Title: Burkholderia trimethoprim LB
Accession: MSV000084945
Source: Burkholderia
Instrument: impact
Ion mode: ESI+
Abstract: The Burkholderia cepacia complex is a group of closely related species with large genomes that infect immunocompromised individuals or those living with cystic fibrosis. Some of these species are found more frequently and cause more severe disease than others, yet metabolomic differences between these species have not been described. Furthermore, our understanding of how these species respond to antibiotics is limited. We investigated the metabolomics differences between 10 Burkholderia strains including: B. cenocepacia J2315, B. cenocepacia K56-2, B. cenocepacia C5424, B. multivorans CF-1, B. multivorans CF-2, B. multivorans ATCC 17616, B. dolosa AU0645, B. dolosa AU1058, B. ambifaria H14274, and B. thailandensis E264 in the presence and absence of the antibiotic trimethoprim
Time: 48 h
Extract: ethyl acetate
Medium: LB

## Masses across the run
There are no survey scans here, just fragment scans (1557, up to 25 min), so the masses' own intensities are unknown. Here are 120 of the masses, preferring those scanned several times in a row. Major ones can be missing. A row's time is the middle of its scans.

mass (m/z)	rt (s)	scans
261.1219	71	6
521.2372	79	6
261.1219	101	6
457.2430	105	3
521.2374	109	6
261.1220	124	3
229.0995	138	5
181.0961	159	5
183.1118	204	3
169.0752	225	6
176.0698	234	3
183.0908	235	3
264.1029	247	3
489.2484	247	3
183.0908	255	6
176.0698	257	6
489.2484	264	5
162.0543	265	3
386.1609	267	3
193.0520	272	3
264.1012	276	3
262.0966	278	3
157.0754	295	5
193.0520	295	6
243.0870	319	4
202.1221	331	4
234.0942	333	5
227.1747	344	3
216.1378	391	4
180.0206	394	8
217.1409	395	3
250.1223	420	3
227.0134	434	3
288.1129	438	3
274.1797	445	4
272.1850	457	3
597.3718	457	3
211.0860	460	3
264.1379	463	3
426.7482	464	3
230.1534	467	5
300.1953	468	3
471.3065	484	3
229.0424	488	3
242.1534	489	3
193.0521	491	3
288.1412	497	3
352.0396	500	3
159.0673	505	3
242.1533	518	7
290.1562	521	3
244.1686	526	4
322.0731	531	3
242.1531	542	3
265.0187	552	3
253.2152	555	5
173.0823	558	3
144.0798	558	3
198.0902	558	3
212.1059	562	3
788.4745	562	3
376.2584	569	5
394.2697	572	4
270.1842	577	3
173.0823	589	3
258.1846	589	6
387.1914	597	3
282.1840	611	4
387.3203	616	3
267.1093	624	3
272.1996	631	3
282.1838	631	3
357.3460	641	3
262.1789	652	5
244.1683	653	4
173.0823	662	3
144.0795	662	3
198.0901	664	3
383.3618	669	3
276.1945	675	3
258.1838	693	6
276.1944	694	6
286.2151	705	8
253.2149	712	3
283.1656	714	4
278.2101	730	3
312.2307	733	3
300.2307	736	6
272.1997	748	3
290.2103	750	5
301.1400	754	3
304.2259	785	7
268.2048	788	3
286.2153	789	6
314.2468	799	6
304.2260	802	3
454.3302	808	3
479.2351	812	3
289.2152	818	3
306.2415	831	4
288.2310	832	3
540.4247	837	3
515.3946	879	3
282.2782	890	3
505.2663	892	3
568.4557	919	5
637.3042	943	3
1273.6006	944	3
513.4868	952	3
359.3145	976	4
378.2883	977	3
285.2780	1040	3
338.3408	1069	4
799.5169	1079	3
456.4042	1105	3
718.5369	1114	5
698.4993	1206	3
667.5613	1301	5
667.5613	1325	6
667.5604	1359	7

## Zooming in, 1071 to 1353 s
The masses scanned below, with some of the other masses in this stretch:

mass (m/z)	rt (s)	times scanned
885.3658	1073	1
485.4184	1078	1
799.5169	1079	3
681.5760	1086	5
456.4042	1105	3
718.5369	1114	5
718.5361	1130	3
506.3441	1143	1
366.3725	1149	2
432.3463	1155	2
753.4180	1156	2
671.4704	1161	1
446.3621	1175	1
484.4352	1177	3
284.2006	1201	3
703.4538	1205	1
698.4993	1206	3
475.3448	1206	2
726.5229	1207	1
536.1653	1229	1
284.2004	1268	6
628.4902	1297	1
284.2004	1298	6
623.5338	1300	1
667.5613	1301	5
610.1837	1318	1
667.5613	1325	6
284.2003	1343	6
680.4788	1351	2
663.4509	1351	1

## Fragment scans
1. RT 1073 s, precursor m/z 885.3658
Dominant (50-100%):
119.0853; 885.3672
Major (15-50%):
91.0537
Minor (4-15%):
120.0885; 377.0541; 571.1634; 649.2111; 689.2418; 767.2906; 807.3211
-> Tentatively CC(C)(c1ccccc1)c1ccc(OP2(=O)OCC3(CO2)COP(=O)(Oc2ccc(C(C)(C)c4ccccc4)cc2C(C)(C)c2ccccc2)OC3)c(C(C)(C)c2ccccc2)c1 (C53H58O8P2, [M+H]+). This scan alone may not settle the call.
Candidates for C53H58O8P2 [M+H]+, with the chance of each:
  0.52 CC(C)(c1ccccc1)c1ccc(OP2(=O)OCC3(CO2)COP(=O)(Oc2ccc(C(C)(C)c4ccccc4)cc2C(C)(C)c2ccccc2)OC3)c(C(C)(C)c2ccccc2)c1
  0.48 other
Fragment ions:
  m/z 91.0537 C7H7+
  m/z 119.0853 C9H11+
  m/z 807.3211 C47H53O8P2+ (loss of C6H6)
  m/z 885.3672 C53H59O8P2+ (precursor)

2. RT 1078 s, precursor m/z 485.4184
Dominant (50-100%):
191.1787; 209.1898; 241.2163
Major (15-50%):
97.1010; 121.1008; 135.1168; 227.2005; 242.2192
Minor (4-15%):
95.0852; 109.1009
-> Tentative composition C29H57O5+.
Fragment ions:
  m/z 95.0852 C7H11+
  m/z 97.1010 C7H13+
  m/z 109.1009 C8H13+
  m/z 121.1008 C9H13+
  m/z 135.1168 C10H15+
  m/z 191.1787 C14H23+
  m/z 209.1898 C14H25O+
  m/z 227.2005 C14H27O2+
  m/z 241.2163 C15H29O2+

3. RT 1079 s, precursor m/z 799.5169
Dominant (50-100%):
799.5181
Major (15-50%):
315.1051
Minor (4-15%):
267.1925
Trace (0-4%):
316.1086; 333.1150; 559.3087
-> Tentative composition C41H76NaO13+.
Fragment ions:
  m/z 267.1925 C14H28NaO3+
  m/z 799.5181 C41H76NaO13+ (precursor)

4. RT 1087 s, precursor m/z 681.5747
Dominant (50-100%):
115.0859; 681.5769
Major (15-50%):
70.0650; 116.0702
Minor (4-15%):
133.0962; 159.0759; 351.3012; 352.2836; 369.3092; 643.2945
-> [M+H]+ of C40H76N2O6; a weak lead is CCCCCCCCCCCCCC(CC(=O)NC(CCCN)C(=O)O)OC(=O)CC(O)CCCCCCCC1CC1CCCCCC or something close to it. Class: Carboxylic acids and derivatives.
Fragment ions:
  m/z 70.0650 C4H8N+
  m/z 115.0859 C5H11N2O+
  m/z 116.0702 C5H10NO2+
  m/z 133.0962 C5H13N2O2+
  m/z 159.0759 C6H11N2O3+
  m/z 351.3012 C21H39N2O2+
  m/z 352.2836 C21H38NO3+
  m/z 369.3092 C21H41N2O3+
  m/z 681.5769 C40H77N2O6+ (precursor)

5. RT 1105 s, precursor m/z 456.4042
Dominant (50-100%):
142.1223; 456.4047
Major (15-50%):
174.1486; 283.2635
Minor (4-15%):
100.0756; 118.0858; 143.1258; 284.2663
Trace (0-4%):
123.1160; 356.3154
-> Tentative composition C27H54NO4+.
Fragment ions:
  m/z 100.0756 C5H10NO+
  m/z 118.0858 C5H12NO2+
  m/z 142.1223 C8H16NO+
  m/z 174.1486 C9H20NO2+
  m/z 283.2635 C18H35O2+
  m/z 456.4047 C27H54NO4+ (precursor)

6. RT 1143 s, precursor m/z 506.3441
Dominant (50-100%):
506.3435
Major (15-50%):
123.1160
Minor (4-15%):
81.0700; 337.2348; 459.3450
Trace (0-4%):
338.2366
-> Tentative composition C27H49NNaO6+.
Fragment ions:
  m/z 81.0700 C6H9+
  m/z 123.1160 C9H15+
  m/z 506.3435 C27H49NNaO6+ (precursor)

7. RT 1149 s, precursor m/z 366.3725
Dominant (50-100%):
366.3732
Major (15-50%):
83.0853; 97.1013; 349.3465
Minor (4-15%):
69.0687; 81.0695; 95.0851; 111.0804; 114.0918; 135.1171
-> C24H48NO+; most likely C24H47NO as [M+H]+. No structure assigned. Class: Fatty Acyls.
Fragment ions:
  m/z 69.0687 C5H9+
  m/z 81.0695 C6H9+
  m/z 83.0853 C6H11+
  m/z 95.0851 C7H11+
  m/z 97.1013 C7H13+
  m/z 111.0804 C7H11O+
  m/z 114.0918 C6H12NO+
  m/z 135.1171 C10H15+
  m/z 349.3465 C24H45O+ (loss of NH3)
  m/z 366.3732 C24H48NO+ (precursor)

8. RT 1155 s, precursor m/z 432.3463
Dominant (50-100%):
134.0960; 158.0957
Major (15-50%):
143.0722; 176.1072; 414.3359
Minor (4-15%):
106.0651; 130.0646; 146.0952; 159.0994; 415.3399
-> C27H46NO3+; most likely C27H45NO3 as [M+H]+. No structure assigned.
Fragment ions:
  m/z 106.0651 C7H8N+
  m/z 130.0646 C9H8N+
  m/z 134.0960 C9H12N+
  m/z 143.0722 C10H9N+•
  m/z 146.0952 C10H12N+
  m/z 158.0957 C11H12N+
  m/z 176.1072 C11H14NO+
  m/z 414.3359 C27H44NO2+ (loss of H2O)

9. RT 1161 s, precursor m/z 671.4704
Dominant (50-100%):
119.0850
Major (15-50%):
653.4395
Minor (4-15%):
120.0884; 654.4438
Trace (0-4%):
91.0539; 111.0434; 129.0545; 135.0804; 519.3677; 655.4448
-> By mass alone: 119.0850 C9H11+. Candidate ion formulas, none certain: C38H63N4O6+, score 0.22.

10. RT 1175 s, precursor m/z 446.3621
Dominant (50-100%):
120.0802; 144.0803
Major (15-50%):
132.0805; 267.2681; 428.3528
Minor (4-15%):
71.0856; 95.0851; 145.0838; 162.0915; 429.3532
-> C28H48NO3+; most likely C28H47NO3 as [M+H]+. No structure assigned.
Fragment ions:
  m/z 71.0856 C5H11+
  m/z 95.0851 C7H11+
  m/z 120.0802 C8H10N+
  m/z 132.0805 C9H10N+
  m/z 144.0803 C10H10N+
  m/z 162.0915 C10H12NO+
  m/z 267.2681 C18H35O+
  m/z 428.3528 C28H46NO2+ (loss of H2O)

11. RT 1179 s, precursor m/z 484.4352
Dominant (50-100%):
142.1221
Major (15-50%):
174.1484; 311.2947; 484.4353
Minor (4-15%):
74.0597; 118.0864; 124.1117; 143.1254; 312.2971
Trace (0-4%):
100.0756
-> Tentative composition C29H58NO4+. Class: Fatty Acyls.
Fragment ions:
  m/z 74.0597 C3H8NO+
  m/z 118.0864 C5H12NO2+
  m/z 124.1117 C8H14N+
  m/z 142.1221 C8H16NO+
  m/z 174.1484 C9H20NO2+
  m/z 311.2947 C20H39O2+
  m/z 484.4353 C29H58NO4+ (precursor)

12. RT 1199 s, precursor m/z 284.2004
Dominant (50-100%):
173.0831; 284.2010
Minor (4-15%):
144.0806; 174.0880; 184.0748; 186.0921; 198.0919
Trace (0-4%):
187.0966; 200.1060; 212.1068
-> Tentatively 3-methyl-2-[(E)-non-2-enyl]-1H-quinolin-4-one, CCCCCCC=CCc1[nH]c2ccccc2c(=O)c1C (C19H25NO, [M+H]+). Class: Quinolines and derivatives.
Candidates for C19H25NO [M+H]+, with the chance of each:
  0.62 3-methyl-2-[(E)-non-2-enyl]-1H-quinolin-4-one, CCCCCCC=CCc1[nH]c2ccccc2c(=O)c1C
  0.06 2-methyl-3-[(Z)-non-2-enyl]-1H-quinolin-4-one, CCCCCCC=CCc1c(C)[nH]c2ccccc2c1=O
  0.32 other
Fragment ions:
  m/z 144.0806 C10H10N+
  m/z 173.0831 C11H11NO+•
  m/z 184.0748 C12H10NO+
  m/z 198.0919 C13H12NO+ (loss of C6H14)
  m/z 200.1060 C13H14NO+ (loss of C6H12)
  m/z 212.1068 C14H14NO+ (loss of C5H12)
  m/z 284.2010 C19H26NO+ (precursor)

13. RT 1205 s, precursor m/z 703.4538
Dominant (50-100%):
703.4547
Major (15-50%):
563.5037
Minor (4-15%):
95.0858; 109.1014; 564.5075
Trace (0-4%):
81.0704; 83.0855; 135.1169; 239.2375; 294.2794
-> Tentative composition C42H64NaO7+. This ion alone may not settle the call.

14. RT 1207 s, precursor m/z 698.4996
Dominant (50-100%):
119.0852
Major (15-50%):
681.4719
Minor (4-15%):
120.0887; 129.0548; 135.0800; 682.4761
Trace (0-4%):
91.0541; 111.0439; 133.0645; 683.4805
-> C42H68NO7+; most likely C42H64O7 as [M+NH4]+. No structure assigned.
Candidates for C42H64O7 [M+NH4]+, with the chance of each:
  0.33 CCCCCCCCCCCCCCCCCC(=O)OCC(O)C1OC(c2ccc(C)c(C)c2)OC2COC(c3ccc(C)c(C)c3)OC21
  0.67 other
Fragment ions:
  m/z 119.0852 C9H11+
  m/z 129.0548 C6H9O3+
  m/z 135.0800 C9H11O+
  m/z 681.4719 C42H65O7+ (loss of NH3)

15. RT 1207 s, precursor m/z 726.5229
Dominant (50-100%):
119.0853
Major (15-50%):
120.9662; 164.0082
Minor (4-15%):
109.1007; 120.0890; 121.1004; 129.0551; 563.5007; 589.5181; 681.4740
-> By mass alone: 129.0551 C6H9O3+, 121.1004 C9H13+, 119.0853 C9H11+.

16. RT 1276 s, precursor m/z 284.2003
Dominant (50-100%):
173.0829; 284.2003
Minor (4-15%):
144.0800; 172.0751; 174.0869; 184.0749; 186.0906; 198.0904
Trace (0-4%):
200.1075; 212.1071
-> Tentatively 3-methyl-2-[(E)-non-2-enyl]-1H-quinolin-4-one, CCCCCCC=CCc1[nH]c2ccccc2c(=O)c1C (C19H25NO, [M+H]+). Class: Quinolines and derivatives.
Candidates for C19H25NO [M+H]+, with the chance of each:
  0.62 3-methyl-2-[(E)-non-2-enyl]-1H-quinolin-4-one, CCCCCCC=CCc1[nH]c2ccccc2c(=O)c1C
  0.06 2-methyl-3-[(Z)-non-2-enyl]-1H-quinolin-4-one, CCCCCCC=CCc1c(C)[nH]c2ccccc2c1=O
  0.32 other
Fragment ions:
  m/z 144.0800 C10H10N+
  m/z 172.0751 C11H10NO+
  m/z 173.0829 C11H11NO+•
  m/z 184.0749 C12H10NO+
  m/z 186.0906 C12H12NO+ (loss of C7H14)
  m/z 198.0904 C13H12NO+ (loss of C6H14)
  m/z 200.1075 C13H14NO+ (loss of C6H12)
  m/z 212.1071 C14H14NO+ (loss of C5H12)
  m/z 284.2003 C19H26NO+ (precursor)

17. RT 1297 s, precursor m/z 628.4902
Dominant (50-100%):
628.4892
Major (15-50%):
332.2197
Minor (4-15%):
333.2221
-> Tentative composition C37H67NNaO5+. This ion alone may not settle the call.

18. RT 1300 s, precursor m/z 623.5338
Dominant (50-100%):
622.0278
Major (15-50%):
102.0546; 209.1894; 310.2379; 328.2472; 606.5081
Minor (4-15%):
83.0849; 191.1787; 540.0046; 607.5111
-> Tentative composition C37H71N2O5+.
Fragment ions:
  m/z 83.0849 C6H11+
  m/z 102.0546 C4H8NO2+
  m/z 191.1787 C14H23+
  m/z 209.1894 C14H25O+
  m/z 310.2379 C18H32NO3+
  m/z 328.2472 C18H34NO4+
  m/z 606.5081 C37H68NO5+ (loss of NH3)

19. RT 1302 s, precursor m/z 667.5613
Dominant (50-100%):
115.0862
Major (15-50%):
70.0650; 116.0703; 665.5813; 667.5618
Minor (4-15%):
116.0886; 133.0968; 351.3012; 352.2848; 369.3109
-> C39H75N2O6+; most likely C39H74N2O6 as [M+H]+. No structure assigned. Class: Carboxylic acids and derivatives.
Candidates for C39H74N2O6 [M+H]+, with the chance of each:
  0.11 CCCCCCC=CCCCCCCCC(O)CC(=O)OC(CCCCCCCCCCCCC)CC(=O)NC(CCCN)C(=O)O (in silico)
  0.89 other
Fragment ions:
  m/z 70.0650 C4H8N+
  m/z 115.0862 C5H11N2O+
  m/z 116.0703 C5H10NO2+
  m/z 133.0968 C5H13N2O2+
  m/z 351.3012 C21H39N2O2+
  m/z 352.2848 C21H38NO3+
  m/z 369.3109 C21H41N2O3+
  m/z 667.5618 C39H75N2O6+ (precursor)

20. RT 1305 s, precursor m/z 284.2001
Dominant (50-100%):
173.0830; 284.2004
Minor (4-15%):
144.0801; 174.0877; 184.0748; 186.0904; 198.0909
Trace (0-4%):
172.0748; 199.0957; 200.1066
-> Tentatively 3-methyl-2-[(E)-non-2-enyl]-1H-quinolin-4-one, CCCCCCC=CCc1[nH]c2ccccc2c(=O)c1C (C19H25NO, [M+H]+). Class: Quinolines and derivatives.
Candidates for C19H25NO [M+H]+, with the chance of each:
  0.62 3-methyl-2-[(E)-non-2-enyl]-1H-quinolin-4-one, CCCCCCC=CCc1[nH]c2ccccc2c(=O)c1C
  0.06 2-methyl-3-[(Z)-non-2-enyl]-1H-quinolin-4-one, CCCCCCC=CCc1c(C)[nH]c2ccccc2c1=O
  0.32 other
Fragment ions:
  m/z 144.0801 C10H10N+
  m/z 172.0748 C11H10NO+
  m/z 173.0830 C11H11NO+•
  m/z 184.0748 C12H10NO+
  m/z 186.0904 C12H12NO+ (loss of C7H14)
  m/z 198.0909 C13H12NO+ (loss of C6H14)
  m/z 200.1066 C13H14NO+ (loss of C6H12)
  m/z 284.2004 C19H26NO+ (precursor)

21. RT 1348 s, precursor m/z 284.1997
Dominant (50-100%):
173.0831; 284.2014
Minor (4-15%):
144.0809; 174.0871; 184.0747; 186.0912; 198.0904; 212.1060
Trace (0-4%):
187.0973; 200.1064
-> Tentatively 3-methyl-2-[(E)-non-2-enyl]-1H-quinolin-4-one, CCCCCCC=CCc1[nH]c2ccccc2c(=O)c1C (C19H25NO, [M+H]+). Class: Quinolines and derivatives.
Candidates for C19H25NO [M+H]+, with the chance of each:
  0.62 3-methyl-2-[(E)-non-2-enyl]-1H-quinolin-4-one, CCCCCCC=CCc1[nH]c2ccccc2c(=O)c1C
  0.06 2-methyl-3-[(Z)-non-2-enyl]-1H-quinolin-4-one, CCCCCCC=CCc1c(C)[nH]c2ccccc2c1=O
  0.32 other
Fragment ions:
  m/z 144.0809 C10H10N+
  m/z 173.0831 C11H11NO+•
  m/z 184.0747 C12H10NO+
  m/z 186.0912 C12H12NO+ (loss of C7H14)
  m/z 198.0904 C13H12NO+ (loss of C6H14)
  m/z 200.1064 C13H14NO+ (loss of C6H12)
  m/z 212.1060 C14H14NO+ (loss of C5H12)
  m/z 284.2014 C19H26NO+ (precursor)

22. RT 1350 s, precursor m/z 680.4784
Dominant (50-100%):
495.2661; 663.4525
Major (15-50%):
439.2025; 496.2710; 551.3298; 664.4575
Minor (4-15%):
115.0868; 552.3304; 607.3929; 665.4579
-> Likely Tris(2,4-di-tert-butylphenyl)phosphate, CC(C)(C)c1ccc(OP(=O)(Oc2ccc(C(C)(C)C)cc2C(C)(C)C)Oc2ccc(C(C)(C)C)cc2C(C)(C)C)c(C(C)(C)C)c1 (C42H63O4P, [M+NH4]+). Class: Organic phosphoric acids and derivatives.
Candidates for C42H63O4P [M+NH4]+, with the chance of each:
  0.78 Tris(2,4-di-tert-butylphenyl)phosphate, CC(C)(C)c1ccc(OP(=O)(Oc2ccc(C(C)(C)C)cc2C(C)(C)C)Oc2ccc(C(C)(C)C)cc2C(C)(C)C)c(C(C)(C)C)c1
  0.22 other
Fragment ions:
  m/z 439.2025 C26H32O4P+
  m/z 495.2661 C30H40O4P+
  m/z 551.3298 C34H48O4P+
  m/z 607.3929 C38H56O4P+ (loss of C4H11N)
  m/z 663.4525 C42H64O4P+ (loss of NH3)

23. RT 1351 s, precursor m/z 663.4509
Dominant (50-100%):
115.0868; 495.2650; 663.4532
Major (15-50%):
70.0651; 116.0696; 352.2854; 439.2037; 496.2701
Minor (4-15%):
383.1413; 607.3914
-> Elutes with scan 22, and the two masses fit one molecule, C42H63O4P, as [M+NH4]+ there and [M+H]+ here. Without that clue: Neutral losses: C4H8 to 607.3914. By mass alone: 116.0696 C5H10NO2+, 115.0868 C5H11N2O+, 70.0651 C4H8N+.

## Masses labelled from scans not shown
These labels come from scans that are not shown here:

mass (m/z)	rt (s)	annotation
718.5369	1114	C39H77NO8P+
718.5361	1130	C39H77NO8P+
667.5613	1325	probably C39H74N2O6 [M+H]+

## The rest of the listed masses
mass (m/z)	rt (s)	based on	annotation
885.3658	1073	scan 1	tentatively CC(C)(c1ccccc1)c1ccc(OP2(=O)OCC3(CO2)COP(=O)(Oc2ccc(C(C)(C)c4ccccc4)cc2C(C)(C)c2ccccc2)OC3)c(C(C)(C)c2ccccc2)c1, C53H58O8P2 [M+H]+, usually a lab contaminant
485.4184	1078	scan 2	tentatively C29H57O5+
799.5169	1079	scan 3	tentatively C41H76NaO13+
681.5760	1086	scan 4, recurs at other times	tentatively CCCCCCCCCCCCCC(CC(=O)NC(CCCN)C(=O)O)OC(=O)CC(O)CCCCCCCC1CC1CCCCCC or an isomer, C40H76N2O6 [M+H]+ (perhaps background, or a peak's tail)
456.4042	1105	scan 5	tentatively C27H54NO4+
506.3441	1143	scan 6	tentatively C27H49NNaO6+
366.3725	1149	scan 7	probably C24H47NO [M+H]+
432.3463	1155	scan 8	probably C27H45NO3 [M+H]+
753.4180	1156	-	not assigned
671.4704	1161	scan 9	not assigned
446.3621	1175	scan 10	probably C28H47NO3 [M+H]+
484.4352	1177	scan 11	tentatively C29H58NO4+
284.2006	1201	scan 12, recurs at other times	tentatively 3-methyl-2-[(E)-non-2-enyl]-1H-quinolin-4-one, C19H25NO [M+H]+ (perhaps background, or a peak's tail)
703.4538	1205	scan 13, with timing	probably [M+Na]+ of the molecule that gives 698.4993 (C42H64O7)
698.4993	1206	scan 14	probably C42H64O7 [M+NH4]+
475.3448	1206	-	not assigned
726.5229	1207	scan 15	not assigned
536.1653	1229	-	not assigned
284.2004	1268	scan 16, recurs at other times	tentatively 3-methyl-2-[(E)-non-2-enyl]-1H-quinolin-4-one, C19H25NO [M+H]+ (perhaps background, or a peak's tail)
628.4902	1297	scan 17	tentatively C37H67NNaO5+
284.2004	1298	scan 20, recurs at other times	tentatively 3-methyl-2-[(E)-non-2-enyl]-1H-quinolin-4-one, C19H25NO [M+H]+ (perhaps background, or a peak's tail)
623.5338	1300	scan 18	tentatively C37H71N2O5+
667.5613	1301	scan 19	probably C39H74N2O6 [M+H]+
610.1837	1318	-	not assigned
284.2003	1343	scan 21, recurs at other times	tentatively 3-methyl-2-[(E)-non-2-enyl]-1H-quinolin-4-one, C19H25NO [M+H]+ (perhaps background, or a peak's tail)
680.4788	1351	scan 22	likely Tris(2,4-di-tert-butylphenyl)phosphate, C42H63O4P [M+NH4]+, usually a lab contaminant
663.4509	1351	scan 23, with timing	probably [M+H]+ of the molecule that gives 680.4788 (likely Tris(2,4-di-tert-butylphenyl)phosphate), usually a lab contaminant

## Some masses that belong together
- At 1206 s, 2 masses probably come from one molecule, C42H64O7: 698.4993 [M+NH4]+ and 703.4538 [M+Na]+.
- At 1351 s, 2 masses probably come from one molecule, likely Tris(2,4-di-tert-butylphenyl)phosphate (C42H63O4P), usually a lab contaminant: 680.4788 [M+NH4]+ and 663.4509 [M+H]+.